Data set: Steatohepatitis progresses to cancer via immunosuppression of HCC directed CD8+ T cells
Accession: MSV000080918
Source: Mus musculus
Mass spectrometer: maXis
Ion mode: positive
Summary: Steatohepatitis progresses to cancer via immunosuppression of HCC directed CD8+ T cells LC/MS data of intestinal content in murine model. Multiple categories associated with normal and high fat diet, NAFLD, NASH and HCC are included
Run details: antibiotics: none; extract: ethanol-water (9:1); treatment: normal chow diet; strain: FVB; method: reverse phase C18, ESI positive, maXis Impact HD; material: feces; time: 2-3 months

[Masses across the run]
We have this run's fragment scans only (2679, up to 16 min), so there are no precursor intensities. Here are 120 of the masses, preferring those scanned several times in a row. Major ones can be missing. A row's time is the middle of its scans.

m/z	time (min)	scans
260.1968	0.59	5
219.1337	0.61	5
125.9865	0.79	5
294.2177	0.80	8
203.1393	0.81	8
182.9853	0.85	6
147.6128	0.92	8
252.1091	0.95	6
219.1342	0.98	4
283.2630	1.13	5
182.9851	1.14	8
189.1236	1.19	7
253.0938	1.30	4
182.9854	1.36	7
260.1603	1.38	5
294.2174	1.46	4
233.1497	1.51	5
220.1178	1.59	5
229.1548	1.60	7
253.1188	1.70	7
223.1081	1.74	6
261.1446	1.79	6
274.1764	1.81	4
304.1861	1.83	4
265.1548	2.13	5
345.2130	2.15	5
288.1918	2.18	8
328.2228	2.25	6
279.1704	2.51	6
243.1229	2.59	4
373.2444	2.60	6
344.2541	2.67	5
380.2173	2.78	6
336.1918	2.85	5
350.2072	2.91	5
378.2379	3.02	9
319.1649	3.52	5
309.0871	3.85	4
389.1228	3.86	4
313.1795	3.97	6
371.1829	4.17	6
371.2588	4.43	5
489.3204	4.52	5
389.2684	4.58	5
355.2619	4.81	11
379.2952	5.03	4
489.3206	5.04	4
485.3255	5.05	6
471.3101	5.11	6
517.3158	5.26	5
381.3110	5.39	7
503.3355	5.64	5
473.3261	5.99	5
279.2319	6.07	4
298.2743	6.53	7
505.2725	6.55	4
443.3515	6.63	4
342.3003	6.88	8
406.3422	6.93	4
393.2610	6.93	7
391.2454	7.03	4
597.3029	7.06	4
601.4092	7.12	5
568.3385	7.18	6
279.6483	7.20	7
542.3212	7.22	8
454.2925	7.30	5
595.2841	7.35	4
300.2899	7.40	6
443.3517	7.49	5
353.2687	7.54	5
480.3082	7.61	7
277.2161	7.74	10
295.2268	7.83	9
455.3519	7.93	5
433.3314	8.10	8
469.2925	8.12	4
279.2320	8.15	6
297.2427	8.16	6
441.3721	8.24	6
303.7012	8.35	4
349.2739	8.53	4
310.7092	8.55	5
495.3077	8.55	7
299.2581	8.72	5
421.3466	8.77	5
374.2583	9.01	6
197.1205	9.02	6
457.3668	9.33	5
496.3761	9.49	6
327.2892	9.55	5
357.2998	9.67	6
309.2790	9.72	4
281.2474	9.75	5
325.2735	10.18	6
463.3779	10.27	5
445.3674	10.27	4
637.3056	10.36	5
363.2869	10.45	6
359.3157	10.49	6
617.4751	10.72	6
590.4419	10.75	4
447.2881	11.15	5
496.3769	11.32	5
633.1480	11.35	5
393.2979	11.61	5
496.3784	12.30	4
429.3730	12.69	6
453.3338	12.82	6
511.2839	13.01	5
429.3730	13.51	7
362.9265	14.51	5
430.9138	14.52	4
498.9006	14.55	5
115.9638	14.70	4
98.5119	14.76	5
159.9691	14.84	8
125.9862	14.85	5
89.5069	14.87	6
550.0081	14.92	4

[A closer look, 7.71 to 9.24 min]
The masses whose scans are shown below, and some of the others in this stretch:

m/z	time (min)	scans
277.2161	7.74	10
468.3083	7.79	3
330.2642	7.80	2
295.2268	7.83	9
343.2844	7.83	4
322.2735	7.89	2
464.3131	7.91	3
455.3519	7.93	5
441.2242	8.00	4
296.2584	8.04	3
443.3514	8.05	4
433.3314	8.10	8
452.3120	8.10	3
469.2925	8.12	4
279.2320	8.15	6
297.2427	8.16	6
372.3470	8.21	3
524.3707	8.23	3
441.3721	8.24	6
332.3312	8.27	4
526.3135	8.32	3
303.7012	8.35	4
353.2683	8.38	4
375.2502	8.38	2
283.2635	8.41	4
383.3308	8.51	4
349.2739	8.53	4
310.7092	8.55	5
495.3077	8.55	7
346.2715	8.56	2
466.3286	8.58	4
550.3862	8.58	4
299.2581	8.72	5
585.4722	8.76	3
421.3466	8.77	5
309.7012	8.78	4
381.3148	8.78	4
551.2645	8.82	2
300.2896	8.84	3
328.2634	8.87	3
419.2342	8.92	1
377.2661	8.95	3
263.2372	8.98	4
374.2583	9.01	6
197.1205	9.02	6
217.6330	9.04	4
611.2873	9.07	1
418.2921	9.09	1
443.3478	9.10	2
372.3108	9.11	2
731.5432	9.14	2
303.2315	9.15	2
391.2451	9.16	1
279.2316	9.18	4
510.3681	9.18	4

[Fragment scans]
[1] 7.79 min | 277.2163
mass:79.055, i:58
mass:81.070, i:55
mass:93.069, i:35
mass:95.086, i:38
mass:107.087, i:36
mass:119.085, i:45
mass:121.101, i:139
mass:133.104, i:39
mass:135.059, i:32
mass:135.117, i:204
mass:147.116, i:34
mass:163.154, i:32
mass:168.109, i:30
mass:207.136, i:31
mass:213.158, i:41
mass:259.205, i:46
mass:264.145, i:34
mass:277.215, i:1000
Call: The ion is C18H29O2+. Estimated probability 1.00.
Fragment ions: 79.055 C6H7+; 81.070 C6H9+; 95.086 C7H11+; 119.085 C9H11+; 121.101 C9H13+; 135.117 C10H15+; 147.116 C11H15+; 259.205 C18H27O+ loss of H2O; 277.215 C18H29O2+ (precursor)

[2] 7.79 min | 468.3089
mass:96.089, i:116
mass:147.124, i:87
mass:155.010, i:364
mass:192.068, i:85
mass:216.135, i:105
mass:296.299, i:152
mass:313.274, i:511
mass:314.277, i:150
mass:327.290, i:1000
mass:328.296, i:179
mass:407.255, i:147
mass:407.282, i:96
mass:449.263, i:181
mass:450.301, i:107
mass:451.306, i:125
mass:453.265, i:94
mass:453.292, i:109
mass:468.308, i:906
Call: Lipid: LPE 17:0 (C22H46NO7P, [M+H]+).
Fragment ions: 155.010 C3H8O5P+; 313.274 C19H37O3+; 327.290 C20H39O3+; 407.255 C20H40O6P+ loss of C2H7NO; 468.308 C22H47NO7P+ (precursor)

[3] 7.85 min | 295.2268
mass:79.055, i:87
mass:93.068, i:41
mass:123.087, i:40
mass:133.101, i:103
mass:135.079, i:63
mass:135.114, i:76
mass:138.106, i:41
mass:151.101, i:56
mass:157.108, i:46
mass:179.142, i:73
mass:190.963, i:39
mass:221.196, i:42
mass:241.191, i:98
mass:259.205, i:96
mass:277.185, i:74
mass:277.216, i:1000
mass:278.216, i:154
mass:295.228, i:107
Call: Ion C18H31O3+, likely [M+H]+ of C18H30O3; structure open. Estimated probability 0.91.
Fragment ions: 79.055 C6H7+; 133.101 C10H13+; 135.079 C9H11O+; 259.205 C18H27O+ loss of 2 H2O; 277.216 C18H29O2+ loss of H2O; 295.228 C18H31O3+ (precursor)

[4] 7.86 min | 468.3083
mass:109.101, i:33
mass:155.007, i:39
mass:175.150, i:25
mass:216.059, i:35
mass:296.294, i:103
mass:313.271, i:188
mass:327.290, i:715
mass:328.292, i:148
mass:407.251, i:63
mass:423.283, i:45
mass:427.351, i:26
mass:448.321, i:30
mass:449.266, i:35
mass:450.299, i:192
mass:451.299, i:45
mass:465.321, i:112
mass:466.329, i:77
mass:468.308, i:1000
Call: LPE 17:0, C22H46NO7P, [M+H]+; lysophosphatidylethanolamine by its class-specific fragments.
Fragment ions: 109.101 C8H13+; 296.294 C19H38NO+; 327.290 C20H39O3+; 450.299 C22H45NO6P+ loss of H2O; 468.308 C22H47NO7P+ (precursor)

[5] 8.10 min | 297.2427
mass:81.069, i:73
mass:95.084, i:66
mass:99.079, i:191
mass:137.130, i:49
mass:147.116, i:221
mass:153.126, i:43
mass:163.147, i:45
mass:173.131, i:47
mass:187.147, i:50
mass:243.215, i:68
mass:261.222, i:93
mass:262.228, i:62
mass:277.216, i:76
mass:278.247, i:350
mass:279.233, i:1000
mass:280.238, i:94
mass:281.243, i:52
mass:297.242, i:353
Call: Ion C18H33O3+, likely [M+H]+ of C18H32O3; structure open. Estimated probability 0.90. Class: Fatty Acyls.
Fragment ions: 81.069 C6H9+; 147.116 C11H15+; 153.126 C10H17O+; 163.147 C12H19+; 279.233 C18H31O2+ loss of H2O; 297.242 C18H33O3+ (precursor)

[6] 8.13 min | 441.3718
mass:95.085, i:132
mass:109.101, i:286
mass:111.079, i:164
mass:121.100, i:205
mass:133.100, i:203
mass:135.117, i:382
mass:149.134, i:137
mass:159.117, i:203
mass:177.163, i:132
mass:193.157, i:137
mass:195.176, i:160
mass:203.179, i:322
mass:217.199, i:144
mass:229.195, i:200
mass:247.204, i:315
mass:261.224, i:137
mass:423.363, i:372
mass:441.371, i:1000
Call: The ion is C30H49O2+. Estimated probability 1.00. Class: Prenol lipids.
Fragment ions: 95.085 C7H11+; 109.101 C8H13+; 121.100 C9H13+; 135.117 C10H15+; 159.117 C12H15+; 177.163 C13H21+; 203.179 C15H23+; 229.195 C17H25+; 423.363 C30H47O+ loss of H2O

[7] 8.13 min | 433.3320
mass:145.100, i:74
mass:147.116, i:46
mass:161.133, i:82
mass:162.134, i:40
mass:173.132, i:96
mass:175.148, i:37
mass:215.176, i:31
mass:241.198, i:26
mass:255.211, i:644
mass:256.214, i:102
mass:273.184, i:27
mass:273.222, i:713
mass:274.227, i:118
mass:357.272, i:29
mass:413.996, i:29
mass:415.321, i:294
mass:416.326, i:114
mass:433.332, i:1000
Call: The ion is C27H45O4+. Estimated probability 1.00.
Fragment ions: 145.100 C11H13+; 147.116 C11H15+; 161.133 C12H17+; 173.132 C13H17+; 175.148 C13H19+; 255.211 C19H27+; 273.222 C19H29O+; 415.321 C27H43O3+ loss of H2O; 433.332 C27H45O4+ (precursor)

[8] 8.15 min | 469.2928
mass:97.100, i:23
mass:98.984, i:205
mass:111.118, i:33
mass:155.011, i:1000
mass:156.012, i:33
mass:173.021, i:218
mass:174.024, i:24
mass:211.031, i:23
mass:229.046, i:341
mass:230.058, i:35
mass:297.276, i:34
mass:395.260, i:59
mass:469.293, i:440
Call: Lipid LPG O-16:1 (C22H45O8P, [M+H]+); chains and positions are not fixed. Estimated probability 0.92.
Fragment ions: 98.984 H4O4P+; 155.011 C3H8O5P+; 173.021 C3H10O6P+; 229.046 C6H14O7P+; 469.293 C22H46O8P+ (precursor)

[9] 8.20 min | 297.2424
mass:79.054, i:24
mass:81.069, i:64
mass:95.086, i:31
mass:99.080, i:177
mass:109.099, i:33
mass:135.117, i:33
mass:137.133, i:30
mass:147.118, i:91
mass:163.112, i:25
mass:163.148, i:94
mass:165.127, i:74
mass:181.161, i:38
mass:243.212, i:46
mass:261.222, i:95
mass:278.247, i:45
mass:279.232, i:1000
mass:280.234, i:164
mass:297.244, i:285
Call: Ion C18H33O3+, likely [M+H]+ of C18H32O3; structure open. Estimated probability 0.95. Class: Fatty Acyls.
Fragment ions: 81.069 C6H9+; 99.080 C6H11O+; 163.148 C12H19+; 165.127 C11H17O+; 261.222 C18H29O+ loss of 2 H2O; 279.232 C18H31O2+ loss of H2O; 297.244 C18H33O3+ (precursor)

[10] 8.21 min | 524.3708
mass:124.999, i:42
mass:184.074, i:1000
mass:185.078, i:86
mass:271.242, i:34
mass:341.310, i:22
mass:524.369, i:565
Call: The ion is C26H55NO7P+. Estimated probability 1.00. Class: Glycerophospholipids.
Fragment ions: 124.999 C2H6O4P+; 184.074 C5H15NO4P+; 524.369 C26H55NO7P+ (precursor)

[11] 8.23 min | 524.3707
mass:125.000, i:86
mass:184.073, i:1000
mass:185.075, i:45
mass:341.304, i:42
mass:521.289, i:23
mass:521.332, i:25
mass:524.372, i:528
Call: The ion is C26H55NO7P+. Estimated probability 1.00. Class: Glycerophospholipids.
Fragment ions: 125.000 C2H6O4P+; 184.073 C5H15NO4P+; 341.304 C21H41O3+; 524.372 C26H55NO7P+ (precursor)

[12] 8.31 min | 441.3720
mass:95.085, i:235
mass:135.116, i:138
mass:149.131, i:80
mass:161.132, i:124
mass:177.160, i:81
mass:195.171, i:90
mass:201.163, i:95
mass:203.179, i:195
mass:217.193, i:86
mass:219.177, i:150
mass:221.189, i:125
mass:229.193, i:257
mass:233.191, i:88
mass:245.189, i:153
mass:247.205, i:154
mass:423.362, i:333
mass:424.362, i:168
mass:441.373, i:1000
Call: The ion is C30H49O2+. Estimated probability 1.00. Class: Prenol lipids.
Fragment ions: 95.085 C7H11+; 149.131 C11H17+; 161.132 C12H17+; 201.163 C15H21+; 203.179 C15H23+; 221.189 C15H25O+; 245.189 C17H25O+; 247.205 C17H27O+; 423.362 C30H47O+ loss of H2O; 441.373 C30H49O2+ (precursor)

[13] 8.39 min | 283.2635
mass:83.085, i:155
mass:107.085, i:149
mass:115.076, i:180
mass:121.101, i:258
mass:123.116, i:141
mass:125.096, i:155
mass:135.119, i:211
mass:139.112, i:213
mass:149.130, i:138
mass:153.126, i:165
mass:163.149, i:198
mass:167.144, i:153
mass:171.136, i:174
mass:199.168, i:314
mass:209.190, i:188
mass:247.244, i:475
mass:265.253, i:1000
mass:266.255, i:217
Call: The ion is C18H35O2+. Estimated probability 1.00.
Fragment ions: 83.085 C6H11+; 107.085 C8H11+; 115.076 C6H11O2+; 121.101 C9H13+; 123.116 C9H15+; 125.096 C8H13O+; 139.112 C9H15O+; 209.190 C14H25O+ loss of C4H10O; 265.253 C18H33O+ loss of H2O

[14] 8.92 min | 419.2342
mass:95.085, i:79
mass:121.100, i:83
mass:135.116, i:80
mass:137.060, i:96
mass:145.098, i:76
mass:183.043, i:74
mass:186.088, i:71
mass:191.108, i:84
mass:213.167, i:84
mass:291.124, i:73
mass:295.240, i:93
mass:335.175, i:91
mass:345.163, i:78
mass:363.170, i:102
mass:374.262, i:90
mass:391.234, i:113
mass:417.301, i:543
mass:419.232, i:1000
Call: By mass alone: 121.100 C9H13+. No formula scored well. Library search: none.

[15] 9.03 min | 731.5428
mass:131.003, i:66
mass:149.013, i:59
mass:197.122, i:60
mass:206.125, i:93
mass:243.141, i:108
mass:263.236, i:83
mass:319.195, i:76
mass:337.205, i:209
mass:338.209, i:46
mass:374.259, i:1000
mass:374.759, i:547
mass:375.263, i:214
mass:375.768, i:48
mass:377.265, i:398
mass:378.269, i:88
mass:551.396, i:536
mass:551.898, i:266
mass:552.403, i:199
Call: The ion is C42H76NaO8+.

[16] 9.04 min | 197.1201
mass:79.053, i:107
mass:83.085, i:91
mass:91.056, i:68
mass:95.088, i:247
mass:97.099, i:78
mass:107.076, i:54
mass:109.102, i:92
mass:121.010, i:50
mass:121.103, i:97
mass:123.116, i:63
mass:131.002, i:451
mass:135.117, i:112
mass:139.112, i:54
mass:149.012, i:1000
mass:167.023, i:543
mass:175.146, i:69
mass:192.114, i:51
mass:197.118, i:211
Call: No formula scored well. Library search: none.

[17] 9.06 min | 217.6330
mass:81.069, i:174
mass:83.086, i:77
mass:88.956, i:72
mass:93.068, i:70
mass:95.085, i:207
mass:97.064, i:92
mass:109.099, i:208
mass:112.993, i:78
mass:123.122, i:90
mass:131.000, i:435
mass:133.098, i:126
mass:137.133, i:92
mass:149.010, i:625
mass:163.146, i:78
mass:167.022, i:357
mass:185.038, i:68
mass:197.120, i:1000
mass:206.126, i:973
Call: No formula scored well. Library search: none.

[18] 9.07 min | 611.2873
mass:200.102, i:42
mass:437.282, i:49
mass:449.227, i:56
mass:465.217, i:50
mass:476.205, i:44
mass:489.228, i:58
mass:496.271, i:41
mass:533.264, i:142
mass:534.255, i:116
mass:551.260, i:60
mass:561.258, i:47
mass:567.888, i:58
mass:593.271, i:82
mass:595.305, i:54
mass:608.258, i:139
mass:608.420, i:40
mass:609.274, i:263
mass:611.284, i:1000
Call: The ion is C35H39N4O6+. This scan alone may not settle the call.

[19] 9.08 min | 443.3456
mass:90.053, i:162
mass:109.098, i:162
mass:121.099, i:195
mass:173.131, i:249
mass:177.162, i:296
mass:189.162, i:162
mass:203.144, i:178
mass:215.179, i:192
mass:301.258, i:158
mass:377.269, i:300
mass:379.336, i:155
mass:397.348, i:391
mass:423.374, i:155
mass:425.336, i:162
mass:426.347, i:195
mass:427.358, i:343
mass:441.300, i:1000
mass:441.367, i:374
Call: Losses from the precursor: H2O to 425.336. No formula scored well. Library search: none.

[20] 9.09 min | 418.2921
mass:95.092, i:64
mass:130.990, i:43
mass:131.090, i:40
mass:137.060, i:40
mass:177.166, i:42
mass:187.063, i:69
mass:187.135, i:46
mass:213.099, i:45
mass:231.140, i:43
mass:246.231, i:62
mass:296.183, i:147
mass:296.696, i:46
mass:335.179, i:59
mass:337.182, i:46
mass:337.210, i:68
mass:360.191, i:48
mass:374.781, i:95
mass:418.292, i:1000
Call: The ion is C23H41NNaO4+. This ion alone may not settle the call.

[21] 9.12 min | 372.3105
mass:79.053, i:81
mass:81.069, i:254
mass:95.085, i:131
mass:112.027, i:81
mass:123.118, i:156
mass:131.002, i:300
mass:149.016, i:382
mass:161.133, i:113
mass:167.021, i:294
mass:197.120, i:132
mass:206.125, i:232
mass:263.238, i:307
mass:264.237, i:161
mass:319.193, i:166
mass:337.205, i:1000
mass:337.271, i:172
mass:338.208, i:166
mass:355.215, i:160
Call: Tentative composition C21H42NO4+. This scan alone may not settle the call. Much of the strong signal is not assigned to this ion.

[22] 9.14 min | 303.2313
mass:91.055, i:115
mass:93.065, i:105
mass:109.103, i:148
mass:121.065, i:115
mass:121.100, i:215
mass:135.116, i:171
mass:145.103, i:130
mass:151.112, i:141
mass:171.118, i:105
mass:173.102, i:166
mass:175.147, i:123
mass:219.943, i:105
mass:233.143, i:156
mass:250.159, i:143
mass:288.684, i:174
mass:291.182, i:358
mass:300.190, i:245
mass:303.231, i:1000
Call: Tentative composition C20H31O2+.

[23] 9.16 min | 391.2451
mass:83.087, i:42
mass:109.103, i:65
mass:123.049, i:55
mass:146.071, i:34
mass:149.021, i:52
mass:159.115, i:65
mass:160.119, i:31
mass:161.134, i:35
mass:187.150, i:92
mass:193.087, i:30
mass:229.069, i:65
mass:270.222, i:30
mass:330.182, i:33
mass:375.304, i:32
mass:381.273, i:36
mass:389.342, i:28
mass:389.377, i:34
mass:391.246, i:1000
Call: Tentative composition C21H36NaO5+.

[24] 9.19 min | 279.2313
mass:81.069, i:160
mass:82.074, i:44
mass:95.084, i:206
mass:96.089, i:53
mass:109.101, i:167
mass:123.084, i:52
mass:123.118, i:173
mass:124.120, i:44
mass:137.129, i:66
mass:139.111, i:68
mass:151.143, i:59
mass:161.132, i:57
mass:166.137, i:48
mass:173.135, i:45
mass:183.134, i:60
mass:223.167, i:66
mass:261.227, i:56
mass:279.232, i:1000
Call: The ion is C18H31O2+.

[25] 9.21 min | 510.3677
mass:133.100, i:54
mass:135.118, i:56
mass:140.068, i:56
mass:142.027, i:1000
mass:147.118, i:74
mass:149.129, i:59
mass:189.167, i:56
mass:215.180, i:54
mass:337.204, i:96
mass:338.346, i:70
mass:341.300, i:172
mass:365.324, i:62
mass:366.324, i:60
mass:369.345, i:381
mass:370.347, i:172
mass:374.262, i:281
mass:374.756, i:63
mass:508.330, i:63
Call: [M+H]+ of C29H52NO4P; a weak lead is CC(C)CCCC(C)C1CCC2C3CC=C4CC(OP(=O)(O)OCCN)CCC4(C)C3CCC12C or something close to it. This scan alone may not settle the call. Estimated probability 0.69.
Fragment ions: 142.027 C2H9NO4P+; 215.180 C16H23+
Candidates, with the chance of each: CC(C)CCCC(C)C1CCC2C3CC=C4CC(OP(=O)(O)OCCN)CCC4(C)C3CCC12C as [M+H]+: 0.19; CC(C)CCCC(C)C1CCC2C3CC=C4CC(OP5(=O)OCCO5)CCC4(C)C3CCC12C as [M+NH4]+: 0.04; other: 0.77

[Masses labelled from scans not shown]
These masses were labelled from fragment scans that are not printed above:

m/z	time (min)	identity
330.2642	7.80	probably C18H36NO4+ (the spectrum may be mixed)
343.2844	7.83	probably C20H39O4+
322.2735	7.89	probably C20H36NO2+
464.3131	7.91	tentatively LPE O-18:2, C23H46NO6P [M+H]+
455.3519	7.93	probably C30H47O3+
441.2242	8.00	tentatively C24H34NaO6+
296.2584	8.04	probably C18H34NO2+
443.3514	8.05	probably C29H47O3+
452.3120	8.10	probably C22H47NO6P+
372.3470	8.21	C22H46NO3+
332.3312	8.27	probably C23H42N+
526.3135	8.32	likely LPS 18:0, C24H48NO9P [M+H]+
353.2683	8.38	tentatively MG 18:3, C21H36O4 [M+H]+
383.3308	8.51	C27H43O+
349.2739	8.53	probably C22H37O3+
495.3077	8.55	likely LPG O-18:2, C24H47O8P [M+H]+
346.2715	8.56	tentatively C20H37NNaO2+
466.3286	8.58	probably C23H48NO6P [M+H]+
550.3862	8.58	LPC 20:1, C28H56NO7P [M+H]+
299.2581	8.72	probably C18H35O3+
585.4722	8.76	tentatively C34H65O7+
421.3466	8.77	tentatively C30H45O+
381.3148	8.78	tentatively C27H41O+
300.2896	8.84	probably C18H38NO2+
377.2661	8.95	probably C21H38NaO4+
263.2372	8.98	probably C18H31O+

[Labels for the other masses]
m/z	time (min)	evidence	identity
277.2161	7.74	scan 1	C18H29O2+
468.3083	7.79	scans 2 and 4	LPE 17:0, C22H46NO7P [M+H]+
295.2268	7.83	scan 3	probably C18H30O3 [M+H]+
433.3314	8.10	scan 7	C27H45O4+
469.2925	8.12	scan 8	LPG O-16:1, C22H45O8P [M+H]+
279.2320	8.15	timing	probably [M+H-H2O]+ of the molecule that gives 297.2427 (C18H32O3)
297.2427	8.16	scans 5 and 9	probably C18H32O3 [M+H]+
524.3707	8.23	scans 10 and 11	C26H55NO7P+
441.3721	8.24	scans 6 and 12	C30H49O2+
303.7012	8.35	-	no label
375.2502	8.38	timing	probably [M+Na]+ of the molecule that gives 353.2683 (tentatively MG 18:3)
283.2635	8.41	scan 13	C18H35O2+
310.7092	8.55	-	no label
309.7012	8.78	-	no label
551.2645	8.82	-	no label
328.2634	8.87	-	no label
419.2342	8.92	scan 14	no label
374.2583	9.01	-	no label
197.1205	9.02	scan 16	no label
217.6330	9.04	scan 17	no label
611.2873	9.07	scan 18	probably C35H39N4O6+
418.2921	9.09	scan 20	probably C23H41NNaO4+
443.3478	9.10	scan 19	no label
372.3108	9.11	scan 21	tentatively C21H42NO4+ (the spectrum may be mixed)
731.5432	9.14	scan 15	probably C42H76NaO8+
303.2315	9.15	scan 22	tentatively C20H31O2+
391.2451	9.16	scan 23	tentatively C21H36NaO5+
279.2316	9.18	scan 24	probably C18H31O2+
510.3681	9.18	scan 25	tentatively CC(C)CCCC(C)C1CCC2C3CC=C4CC(OP(=O)(O)OCCN)CCC4(C)C3CCC12C or an isomer, C29H52NO4P [M+H]+

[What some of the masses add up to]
- At 8.16 min, 2 masses probably come from one molecule, C18H32O3: 297.2427 [M+H]+ and 279.2320 [M+H-H2O]+.
- At 8.38 min, 2 masses probably come from one molecule, tentatively MG 18:3 (C21H36O4): 353.2683 [M+H]+ and 375.2502 [M+Na]+.